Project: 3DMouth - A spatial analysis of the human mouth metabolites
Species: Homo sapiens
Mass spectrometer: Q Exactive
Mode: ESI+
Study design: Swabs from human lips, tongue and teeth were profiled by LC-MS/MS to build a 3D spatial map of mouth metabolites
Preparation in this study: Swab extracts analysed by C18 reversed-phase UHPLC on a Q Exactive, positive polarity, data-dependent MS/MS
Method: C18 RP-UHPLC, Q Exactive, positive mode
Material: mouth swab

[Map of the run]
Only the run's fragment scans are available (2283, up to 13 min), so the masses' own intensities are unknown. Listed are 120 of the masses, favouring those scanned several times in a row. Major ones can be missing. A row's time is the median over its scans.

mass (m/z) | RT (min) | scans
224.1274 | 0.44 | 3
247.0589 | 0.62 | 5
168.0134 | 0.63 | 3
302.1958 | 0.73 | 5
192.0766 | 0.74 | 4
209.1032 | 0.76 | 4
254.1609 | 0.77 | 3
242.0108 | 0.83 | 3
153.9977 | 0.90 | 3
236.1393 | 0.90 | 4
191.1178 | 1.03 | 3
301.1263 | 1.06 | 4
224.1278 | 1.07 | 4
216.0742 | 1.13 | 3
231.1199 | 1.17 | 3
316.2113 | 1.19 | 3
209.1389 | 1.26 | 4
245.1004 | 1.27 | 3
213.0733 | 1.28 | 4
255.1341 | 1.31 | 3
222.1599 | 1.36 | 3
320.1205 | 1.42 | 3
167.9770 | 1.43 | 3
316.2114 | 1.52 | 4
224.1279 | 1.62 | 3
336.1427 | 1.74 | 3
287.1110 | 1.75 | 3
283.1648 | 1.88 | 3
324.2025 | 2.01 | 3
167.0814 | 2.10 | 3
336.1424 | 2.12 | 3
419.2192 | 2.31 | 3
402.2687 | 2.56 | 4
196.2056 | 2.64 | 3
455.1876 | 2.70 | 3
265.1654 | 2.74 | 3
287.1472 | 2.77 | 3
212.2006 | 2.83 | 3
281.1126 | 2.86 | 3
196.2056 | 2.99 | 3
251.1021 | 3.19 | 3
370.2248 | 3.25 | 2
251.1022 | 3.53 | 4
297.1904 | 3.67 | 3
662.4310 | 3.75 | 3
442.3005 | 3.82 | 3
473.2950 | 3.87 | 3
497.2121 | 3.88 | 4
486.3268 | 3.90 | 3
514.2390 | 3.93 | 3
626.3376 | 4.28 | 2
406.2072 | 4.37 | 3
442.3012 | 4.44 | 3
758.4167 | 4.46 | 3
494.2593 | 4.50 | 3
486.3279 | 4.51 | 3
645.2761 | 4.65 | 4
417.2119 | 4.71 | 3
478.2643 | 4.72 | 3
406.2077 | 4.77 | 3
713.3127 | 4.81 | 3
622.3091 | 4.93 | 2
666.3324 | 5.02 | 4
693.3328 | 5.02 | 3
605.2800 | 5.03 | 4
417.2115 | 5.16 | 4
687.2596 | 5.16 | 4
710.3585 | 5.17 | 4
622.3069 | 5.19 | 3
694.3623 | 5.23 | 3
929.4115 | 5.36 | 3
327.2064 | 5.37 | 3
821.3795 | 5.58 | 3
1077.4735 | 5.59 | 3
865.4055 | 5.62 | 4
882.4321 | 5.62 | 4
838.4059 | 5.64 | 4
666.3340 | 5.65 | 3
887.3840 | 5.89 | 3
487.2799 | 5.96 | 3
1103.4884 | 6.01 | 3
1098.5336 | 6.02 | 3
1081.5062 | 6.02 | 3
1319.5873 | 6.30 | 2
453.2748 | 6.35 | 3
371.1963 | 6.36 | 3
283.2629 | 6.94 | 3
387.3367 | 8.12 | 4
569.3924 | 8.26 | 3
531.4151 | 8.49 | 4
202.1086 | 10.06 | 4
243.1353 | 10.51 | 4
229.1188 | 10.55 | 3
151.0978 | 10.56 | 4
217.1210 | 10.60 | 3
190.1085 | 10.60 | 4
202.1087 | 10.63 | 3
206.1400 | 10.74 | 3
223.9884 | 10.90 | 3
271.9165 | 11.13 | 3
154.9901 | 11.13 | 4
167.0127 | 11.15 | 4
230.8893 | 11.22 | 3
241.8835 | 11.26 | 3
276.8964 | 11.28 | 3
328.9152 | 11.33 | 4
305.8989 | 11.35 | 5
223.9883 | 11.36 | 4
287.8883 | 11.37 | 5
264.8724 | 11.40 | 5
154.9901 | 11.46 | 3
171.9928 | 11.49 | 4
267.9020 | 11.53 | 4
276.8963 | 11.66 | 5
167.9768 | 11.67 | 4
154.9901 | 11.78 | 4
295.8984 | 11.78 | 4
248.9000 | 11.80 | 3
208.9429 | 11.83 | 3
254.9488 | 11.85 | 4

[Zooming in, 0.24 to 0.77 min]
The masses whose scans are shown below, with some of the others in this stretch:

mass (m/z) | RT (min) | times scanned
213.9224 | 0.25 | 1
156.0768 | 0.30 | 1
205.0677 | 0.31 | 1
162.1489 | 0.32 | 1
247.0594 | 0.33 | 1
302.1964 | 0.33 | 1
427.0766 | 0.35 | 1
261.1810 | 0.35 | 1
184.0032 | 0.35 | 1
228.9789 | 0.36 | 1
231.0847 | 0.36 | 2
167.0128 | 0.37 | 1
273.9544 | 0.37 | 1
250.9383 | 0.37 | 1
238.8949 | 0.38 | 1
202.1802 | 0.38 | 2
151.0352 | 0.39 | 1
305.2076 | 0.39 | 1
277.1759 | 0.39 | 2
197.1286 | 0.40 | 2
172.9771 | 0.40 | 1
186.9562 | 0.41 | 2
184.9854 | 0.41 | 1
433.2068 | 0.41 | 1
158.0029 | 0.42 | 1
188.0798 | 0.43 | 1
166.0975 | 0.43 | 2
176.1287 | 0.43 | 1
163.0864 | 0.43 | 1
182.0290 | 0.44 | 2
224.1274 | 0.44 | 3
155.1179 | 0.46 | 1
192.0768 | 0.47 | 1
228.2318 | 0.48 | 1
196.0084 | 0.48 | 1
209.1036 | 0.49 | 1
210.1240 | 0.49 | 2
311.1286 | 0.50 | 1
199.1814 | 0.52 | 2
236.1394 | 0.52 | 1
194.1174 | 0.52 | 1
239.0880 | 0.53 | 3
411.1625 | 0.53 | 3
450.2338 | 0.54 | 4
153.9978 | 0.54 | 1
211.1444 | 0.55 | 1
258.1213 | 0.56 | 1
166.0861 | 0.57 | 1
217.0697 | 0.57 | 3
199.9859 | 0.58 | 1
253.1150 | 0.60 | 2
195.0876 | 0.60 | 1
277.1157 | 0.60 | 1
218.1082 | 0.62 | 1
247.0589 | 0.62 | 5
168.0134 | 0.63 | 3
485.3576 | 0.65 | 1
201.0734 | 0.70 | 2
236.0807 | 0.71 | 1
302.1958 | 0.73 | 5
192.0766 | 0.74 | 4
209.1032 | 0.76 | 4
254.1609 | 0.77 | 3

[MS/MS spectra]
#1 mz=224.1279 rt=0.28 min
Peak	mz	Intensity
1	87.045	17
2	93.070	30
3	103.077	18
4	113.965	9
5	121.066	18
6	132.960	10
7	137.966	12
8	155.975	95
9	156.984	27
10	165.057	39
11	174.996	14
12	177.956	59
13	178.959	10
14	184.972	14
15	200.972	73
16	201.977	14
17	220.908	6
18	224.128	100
Composition C12H18NO3+; not identified further. This scan alone may not settle the call. Some main peaks are unassigned, so the spectrum may be mixed.

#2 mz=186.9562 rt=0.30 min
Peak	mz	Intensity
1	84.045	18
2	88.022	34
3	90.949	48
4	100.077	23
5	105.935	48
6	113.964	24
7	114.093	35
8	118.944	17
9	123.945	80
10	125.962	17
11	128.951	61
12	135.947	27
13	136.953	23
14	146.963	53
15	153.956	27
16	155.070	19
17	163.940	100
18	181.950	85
Reads as inorganic or metal-containing ion.

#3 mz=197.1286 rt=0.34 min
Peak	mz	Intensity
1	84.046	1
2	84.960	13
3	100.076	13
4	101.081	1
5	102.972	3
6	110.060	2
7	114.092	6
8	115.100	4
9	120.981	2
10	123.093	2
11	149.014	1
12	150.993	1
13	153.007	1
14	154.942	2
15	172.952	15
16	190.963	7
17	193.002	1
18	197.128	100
Ion formula probably C10H17N2O2+. This scan alone may not settle the call.

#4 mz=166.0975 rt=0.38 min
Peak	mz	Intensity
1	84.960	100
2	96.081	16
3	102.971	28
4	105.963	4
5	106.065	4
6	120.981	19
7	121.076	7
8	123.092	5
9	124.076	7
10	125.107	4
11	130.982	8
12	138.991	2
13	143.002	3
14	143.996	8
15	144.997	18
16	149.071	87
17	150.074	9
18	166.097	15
Ion formula probably C8H12N3O+. This scan alone may not settle the call. Some main peaks are unassigned, so the spectrum may be mixed.

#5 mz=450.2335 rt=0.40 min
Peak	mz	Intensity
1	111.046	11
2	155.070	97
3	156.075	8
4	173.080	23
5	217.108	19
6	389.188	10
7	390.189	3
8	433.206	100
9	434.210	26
Likely 1,4,7,14,17,20-hexaoxacyclohexacosane-8,13,21,26-tetrone, O=C1CCCCC(=O)OCCOCCOC(=O)CCCCC(=O)OCCOCCO1 (C20H32O10, [M+NH4]+).
Structure candidates for C20H32O10 [M+NH4]+, most likely first: 73% 1,4,7,14,17,20-hexaoxacyclohexacosane-8,13,21,26-tetrone, O=C1CCCCC(=O)OCCOCCOC(=O)CCCCC(=O)OCCOCCO1; 27% something else
Fragment ions: 173.080: C8H13O4+; 217.108: C10H17O5+; 433.206: C20H33O10+ (NH3 lost)

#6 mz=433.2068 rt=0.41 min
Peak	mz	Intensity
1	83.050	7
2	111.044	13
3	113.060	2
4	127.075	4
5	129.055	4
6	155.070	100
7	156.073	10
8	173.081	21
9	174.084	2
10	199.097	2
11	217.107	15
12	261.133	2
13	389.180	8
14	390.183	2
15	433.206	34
Tentatively 1,4,7,14,17,20-hexaoxacyclohexacosane-8,13,21,26-tetrone, O=C1CCCCC(=O)OCCOCCOC(=O)CCCCC(=O)OCCOCCO1 (C20H32O10, [M+H]+). Likely class: Carboxylic acids and derivatives.
Structure candidates for C20H32O10 [M+H]+, most likely first: 67% 1,4,7,14,17,20-hexaoxacyclohexacosane-8,13,21,26-tetrone, O=C1CCCCC(=O)OCCOCCOC(=O)CCCCC(=O)OCCOCCO1; 33% something else
Fragment ions: 83.050: C5H7O+; 111.044: C6H7O2+; 127.075: C7H11O2+; 129.055: C6H9O3+; 173.081: C8H13O4+; 217.107: C10H17O5+; 389.180: C18H29O9+ (C2H4O lost); 433.206: precursor

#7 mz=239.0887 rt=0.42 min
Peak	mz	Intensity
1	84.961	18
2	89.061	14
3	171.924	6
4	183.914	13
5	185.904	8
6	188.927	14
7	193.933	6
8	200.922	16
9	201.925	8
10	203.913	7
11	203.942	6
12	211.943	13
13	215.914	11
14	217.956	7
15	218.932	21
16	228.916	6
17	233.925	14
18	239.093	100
Unassigned.

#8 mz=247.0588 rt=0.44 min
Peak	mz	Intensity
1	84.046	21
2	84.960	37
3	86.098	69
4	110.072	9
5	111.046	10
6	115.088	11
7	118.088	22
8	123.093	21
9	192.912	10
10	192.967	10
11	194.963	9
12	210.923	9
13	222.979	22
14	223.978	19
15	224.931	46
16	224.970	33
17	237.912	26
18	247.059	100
Ion formula probably C9H12KN4O2+. Another ion of the same compound would help confirm this.

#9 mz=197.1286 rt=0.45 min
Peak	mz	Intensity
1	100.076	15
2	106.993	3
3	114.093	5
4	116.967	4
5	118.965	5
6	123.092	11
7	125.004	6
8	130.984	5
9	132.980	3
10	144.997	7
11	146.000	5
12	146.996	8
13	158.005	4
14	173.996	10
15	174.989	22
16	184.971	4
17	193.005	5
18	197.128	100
Composition C10H17N2O2+; not identified further. This scan alone may not settle the call.

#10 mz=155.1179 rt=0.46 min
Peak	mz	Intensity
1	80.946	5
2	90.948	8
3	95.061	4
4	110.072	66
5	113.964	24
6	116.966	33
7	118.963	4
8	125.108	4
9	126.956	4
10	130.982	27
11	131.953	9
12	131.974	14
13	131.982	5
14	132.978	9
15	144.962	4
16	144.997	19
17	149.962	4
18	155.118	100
C8H15N2O+; most likely C8H14N2O as [M+H]+. No structure assigned.

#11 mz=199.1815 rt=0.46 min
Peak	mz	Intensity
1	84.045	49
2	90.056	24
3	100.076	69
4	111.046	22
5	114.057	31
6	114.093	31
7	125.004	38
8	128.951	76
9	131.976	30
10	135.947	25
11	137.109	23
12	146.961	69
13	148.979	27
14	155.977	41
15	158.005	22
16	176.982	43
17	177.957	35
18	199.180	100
Ion formula probably C11H23N2O+. The call may need more than this one scan. Some main peaks are unassigned, so the spectrum may be mixed.

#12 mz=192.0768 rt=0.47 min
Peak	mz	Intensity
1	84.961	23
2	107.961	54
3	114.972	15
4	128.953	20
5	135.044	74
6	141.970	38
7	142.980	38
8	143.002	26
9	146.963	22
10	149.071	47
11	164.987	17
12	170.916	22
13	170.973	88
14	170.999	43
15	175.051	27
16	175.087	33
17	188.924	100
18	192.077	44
Composition C9H10N3O2+; not identified further. This scan alone may not settle the call. Some main peaks are unassigned, so the spectrum may be mixed.

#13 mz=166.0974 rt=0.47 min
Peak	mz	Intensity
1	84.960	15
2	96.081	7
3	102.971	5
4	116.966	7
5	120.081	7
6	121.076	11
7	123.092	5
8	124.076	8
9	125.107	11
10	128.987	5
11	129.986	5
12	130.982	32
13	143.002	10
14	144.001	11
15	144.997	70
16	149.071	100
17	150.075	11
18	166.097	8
C8H12N3O+; most likely C8H11N3O as [M+H]+. No structure assigned. Some main peaks are unassigned, so the spectrum may be mixed.

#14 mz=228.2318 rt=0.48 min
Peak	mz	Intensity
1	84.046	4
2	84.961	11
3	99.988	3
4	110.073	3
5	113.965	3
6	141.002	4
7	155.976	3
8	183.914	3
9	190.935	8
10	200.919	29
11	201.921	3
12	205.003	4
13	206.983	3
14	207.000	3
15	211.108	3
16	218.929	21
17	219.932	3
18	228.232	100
Reads as inorganic or metal-containing ion.

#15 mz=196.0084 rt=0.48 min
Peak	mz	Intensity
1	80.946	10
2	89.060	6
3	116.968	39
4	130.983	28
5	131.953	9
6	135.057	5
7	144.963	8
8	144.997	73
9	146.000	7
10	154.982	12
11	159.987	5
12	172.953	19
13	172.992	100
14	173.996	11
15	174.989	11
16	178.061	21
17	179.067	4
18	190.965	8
Reads as inorganic or metal-containing ion. This scan alone may not settle the call.

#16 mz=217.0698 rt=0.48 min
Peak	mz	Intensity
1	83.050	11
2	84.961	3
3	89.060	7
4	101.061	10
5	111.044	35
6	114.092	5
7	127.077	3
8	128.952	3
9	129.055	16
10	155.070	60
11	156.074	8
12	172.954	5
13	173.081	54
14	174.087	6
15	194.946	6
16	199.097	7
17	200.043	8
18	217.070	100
Ion formula probably C8H10N4NaO2+. Another ion of the same compound would help confirm this.
Fragment ions: 111.044: C6H7O2+; 173.081: C7H10N4Na+ (CO2 lost); 200.043: C8H7N3NaO2+ (NH3 lost); 217.070: precursor

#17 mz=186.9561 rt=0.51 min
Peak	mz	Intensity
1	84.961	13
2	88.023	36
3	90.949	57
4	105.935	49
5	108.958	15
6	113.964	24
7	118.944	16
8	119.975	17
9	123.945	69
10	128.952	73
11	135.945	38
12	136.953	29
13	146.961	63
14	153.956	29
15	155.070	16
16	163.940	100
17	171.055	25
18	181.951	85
Reads as inorganic or metal-containing ion.

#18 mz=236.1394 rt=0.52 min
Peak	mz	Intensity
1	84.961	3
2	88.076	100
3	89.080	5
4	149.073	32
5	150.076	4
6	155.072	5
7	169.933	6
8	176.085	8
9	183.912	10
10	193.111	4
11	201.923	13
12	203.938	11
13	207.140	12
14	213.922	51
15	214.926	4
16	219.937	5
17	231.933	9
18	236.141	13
C12H18N3O2+; most likely C12H17N3O2 as [M+H]+. No structure assigned. Some main peaks are unassigned, so the spectrum may be mixed.

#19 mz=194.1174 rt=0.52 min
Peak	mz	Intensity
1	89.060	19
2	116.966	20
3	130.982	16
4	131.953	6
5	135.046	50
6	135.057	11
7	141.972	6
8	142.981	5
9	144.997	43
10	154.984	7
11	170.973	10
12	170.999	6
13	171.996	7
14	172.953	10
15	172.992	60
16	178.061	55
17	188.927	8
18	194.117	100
Ion formula probably C11H16NO2+. Some main peaks are unassigned, so the spectrum may be mixed.

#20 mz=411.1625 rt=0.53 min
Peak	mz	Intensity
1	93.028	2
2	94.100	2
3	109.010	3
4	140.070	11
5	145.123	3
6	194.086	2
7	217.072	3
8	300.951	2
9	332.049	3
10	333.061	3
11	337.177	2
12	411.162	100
Composition C18H28NaO9+; not identified further. Another ion of the same compound would help confirm this.

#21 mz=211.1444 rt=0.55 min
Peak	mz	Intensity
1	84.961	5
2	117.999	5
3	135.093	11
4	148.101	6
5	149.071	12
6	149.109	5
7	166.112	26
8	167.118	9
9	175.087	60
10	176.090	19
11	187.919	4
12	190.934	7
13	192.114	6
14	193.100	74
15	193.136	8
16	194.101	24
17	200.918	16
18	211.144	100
C11H19N2O2+; most likely C11H18N2O2 as [M+H]+. No structure assigned. Some main peaks are unassigned, so the spectrum may be mixed.

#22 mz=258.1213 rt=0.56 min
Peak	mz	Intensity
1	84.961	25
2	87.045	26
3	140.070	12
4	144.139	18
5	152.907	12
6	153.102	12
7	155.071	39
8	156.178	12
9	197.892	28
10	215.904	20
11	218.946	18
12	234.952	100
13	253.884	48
Comes out with scan 18, and the two masses fit one molecule, C12H17N3O2, as [M+H]+ there and [M+Na]+ here. Without that clue: Low-mass fragments fit 87.045 C4H7O2+.

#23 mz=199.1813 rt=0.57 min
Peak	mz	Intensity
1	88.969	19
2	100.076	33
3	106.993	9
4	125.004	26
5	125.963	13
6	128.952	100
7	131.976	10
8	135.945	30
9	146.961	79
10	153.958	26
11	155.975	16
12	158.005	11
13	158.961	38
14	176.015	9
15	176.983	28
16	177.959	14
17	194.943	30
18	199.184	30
Ion formula probably C11H23N2O+. The call may need more than this one scan. Some main peaks are unassigned, so the spectrum may be mixed.

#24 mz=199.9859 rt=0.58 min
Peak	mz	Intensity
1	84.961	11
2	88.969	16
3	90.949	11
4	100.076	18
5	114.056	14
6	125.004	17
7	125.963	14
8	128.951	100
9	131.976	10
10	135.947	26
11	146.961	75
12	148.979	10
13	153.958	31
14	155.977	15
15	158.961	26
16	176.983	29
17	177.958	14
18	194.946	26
Reads as inorganic or metal-containing ion.

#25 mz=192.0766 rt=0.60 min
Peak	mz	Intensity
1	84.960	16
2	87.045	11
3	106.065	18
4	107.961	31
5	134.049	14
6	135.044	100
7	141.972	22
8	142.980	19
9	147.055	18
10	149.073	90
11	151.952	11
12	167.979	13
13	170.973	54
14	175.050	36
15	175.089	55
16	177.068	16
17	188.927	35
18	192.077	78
Composition C9H10N3O2+; not identified further. This scan alone may not settle the call. Some main peaks are unassigned, so the spectrum may be mixed.

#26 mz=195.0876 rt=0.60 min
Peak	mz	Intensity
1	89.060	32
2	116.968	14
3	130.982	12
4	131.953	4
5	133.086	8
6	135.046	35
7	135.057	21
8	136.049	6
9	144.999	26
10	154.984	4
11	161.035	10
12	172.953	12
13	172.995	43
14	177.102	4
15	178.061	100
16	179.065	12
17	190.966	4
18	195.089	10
Composition C8H11N4O2+; not identified further.

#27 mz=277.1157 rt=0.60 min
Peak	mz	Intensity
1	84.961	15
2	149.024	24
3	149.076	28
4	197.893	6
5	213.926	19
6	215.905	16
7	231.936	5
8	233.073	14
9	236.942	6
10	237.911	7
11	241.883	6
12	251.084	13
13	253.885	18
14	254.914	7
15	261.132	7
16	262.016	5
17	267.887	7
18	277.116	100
Composition C12H18N2NaO4+; not identified further. Another ion of the same compound would help confirm this.

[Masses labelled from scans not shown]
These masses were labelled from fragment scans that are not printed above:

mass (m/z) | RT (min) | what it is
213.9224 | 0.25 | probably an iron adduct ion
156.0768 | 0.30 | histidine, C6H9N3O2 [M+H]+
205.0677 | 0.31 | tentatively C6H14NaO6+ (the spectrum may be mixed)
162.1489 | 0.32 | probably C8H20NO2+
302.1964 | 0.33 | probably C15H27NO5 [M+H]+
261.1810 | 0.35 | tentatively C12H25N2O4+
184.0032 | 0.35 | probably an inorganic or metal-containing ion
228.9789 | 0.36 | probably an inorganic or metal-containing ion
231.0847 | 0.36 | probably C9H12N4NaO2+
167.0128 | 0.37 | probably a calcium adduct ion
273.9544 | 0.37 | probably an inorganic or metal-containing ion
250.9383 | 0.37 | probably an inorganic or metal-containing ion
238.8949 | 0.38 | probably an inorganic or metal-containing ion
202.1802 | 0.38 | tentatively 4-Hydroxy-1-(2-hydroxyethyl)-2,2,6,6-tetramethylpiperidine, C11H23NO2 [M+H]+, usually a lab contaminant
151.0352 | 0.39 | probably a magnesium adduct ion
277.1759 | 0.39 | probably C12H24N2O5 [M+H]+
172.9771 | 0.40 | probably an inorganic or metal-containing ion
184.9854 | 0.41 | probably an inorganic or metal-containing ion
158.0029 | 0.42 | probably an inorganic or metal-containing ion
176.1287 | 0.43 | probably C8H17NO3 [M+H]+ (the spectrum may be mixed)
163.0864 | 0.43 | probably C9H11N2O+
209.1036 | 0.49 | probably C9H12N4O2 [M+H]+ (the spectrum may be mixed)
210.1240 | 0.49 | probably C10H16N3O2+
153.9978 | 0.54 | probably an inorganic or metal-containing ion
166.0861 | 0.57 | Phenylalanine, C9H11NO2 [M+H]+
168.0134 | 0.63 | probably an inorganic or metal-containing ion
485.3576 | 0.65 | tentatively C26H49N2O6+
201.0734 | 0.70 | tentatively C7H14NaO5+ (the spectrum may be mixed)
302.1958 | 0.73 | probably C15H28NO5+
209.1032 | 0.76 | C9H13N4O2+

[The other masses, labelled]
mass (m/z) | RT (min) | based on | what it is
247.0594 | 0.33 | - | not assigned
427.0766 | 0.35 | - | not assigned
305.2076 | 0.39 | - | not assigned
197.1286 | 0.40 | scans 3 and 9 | tentatively C10H17N2O2+
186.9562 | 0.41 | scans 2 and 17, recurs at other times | probably an inorganic or metal-containing ion (perhaps background, or a peak's tail)
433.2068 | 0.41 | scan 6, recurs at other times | tentatively 1,4,7,14,17,20-hexaoxacyclohexacosane-8,13,21,26-tetrone, C20H32O10 [M+H]+, usually a lab contaminant (perhaps background, or a peak's tail)
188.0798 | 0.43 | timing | probably [M+Na]+ of the molecule that gives 166.0975 (C8H11N3O)
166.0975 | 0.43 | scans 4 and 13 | probably C8H11N3O [M+H]+ (the spectrum may be mixed)
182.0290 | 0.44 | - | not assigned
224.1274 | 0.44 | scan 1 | probably C12H18NO3+ (the spectrum may be mixed)
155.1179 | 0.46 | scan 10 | probably C8H14N2O [M+H]+
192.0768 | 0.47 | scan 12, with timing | probably [M+H-NH3]+ of the molecule that gives 209.1036 (C9H12N4O2)
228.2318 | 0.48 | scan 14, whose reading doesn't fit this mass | not assigned
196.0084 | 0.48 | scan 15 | probably an inorganic or metal-containing ion
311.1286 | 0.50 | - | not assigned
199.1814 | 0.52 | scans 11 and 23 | tentatively C11H23N2O+ (the spectrum may be mixed)
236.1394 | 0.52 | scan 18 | probably C12H17N3O2 [M+H]+ (the spectrum may be mixed)
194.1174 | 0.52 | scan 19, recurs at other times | tentatively C11H16NO2+ (the spectrum may be mixed) (perhaps background, or a peak's tail)
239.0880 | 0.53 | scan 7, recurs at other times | not assigned (perhaps background, or a peak's tail)
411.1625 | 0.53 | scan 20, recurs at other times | probably C18H28NaO9+ (perhaps background, or a peak's tail)
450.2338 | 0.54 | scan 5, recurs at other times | likely 1,4,7,14,17,20-hexaoxacyclohexacosane-8,13,21,26-tetrone, C20H32O10 [M+NH4]+, usually a lab contaminant (perhaps background, or a peak's tail)
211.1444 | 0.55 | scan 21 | probably C11H18N2O2 [M+H]+ (the spectrum may be mixed)
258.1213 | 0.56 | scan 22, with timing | probably [M+Na]+ of the molecule that gives 236.1394 (C12H17N3O2)
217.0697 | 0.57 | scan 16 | tentatively C8H10N4NaO2+
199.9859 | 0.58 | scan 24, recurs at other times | probably an inorganic or metal-containing ion (perhaps background, or a peak's tail)
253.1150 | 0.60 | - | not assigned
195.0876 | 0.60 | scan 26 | probably C8H11N4O2+
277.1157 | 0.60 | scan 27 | probably C12H18N2NaO4+
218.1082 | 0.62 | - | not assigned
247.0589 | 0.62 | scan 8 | tentatively C9H12KN4O2+
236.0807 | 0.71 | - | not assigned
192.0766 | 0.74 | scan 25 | probably C9H10N3O2+ (the spectrum may be mixed)
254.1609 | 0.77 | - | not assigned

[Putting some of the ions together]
- At 0.43 min, 2 masses probably come from one molecule, C8H11N3O: 166.0975 [M+H]+ and 188.0798 [M+Na]+.
- At 0.49 min, 2 masses probably come from one molecule, C9H12N4O2: 209.1036 [M+H]+ and 192.0768 [M+H-NH3]+.
- At 0.52 min, 2 masses probably come from one molecule, C12H17N3O2: 236.1394 [M+H]+ and 258.1213 [M+Na]+.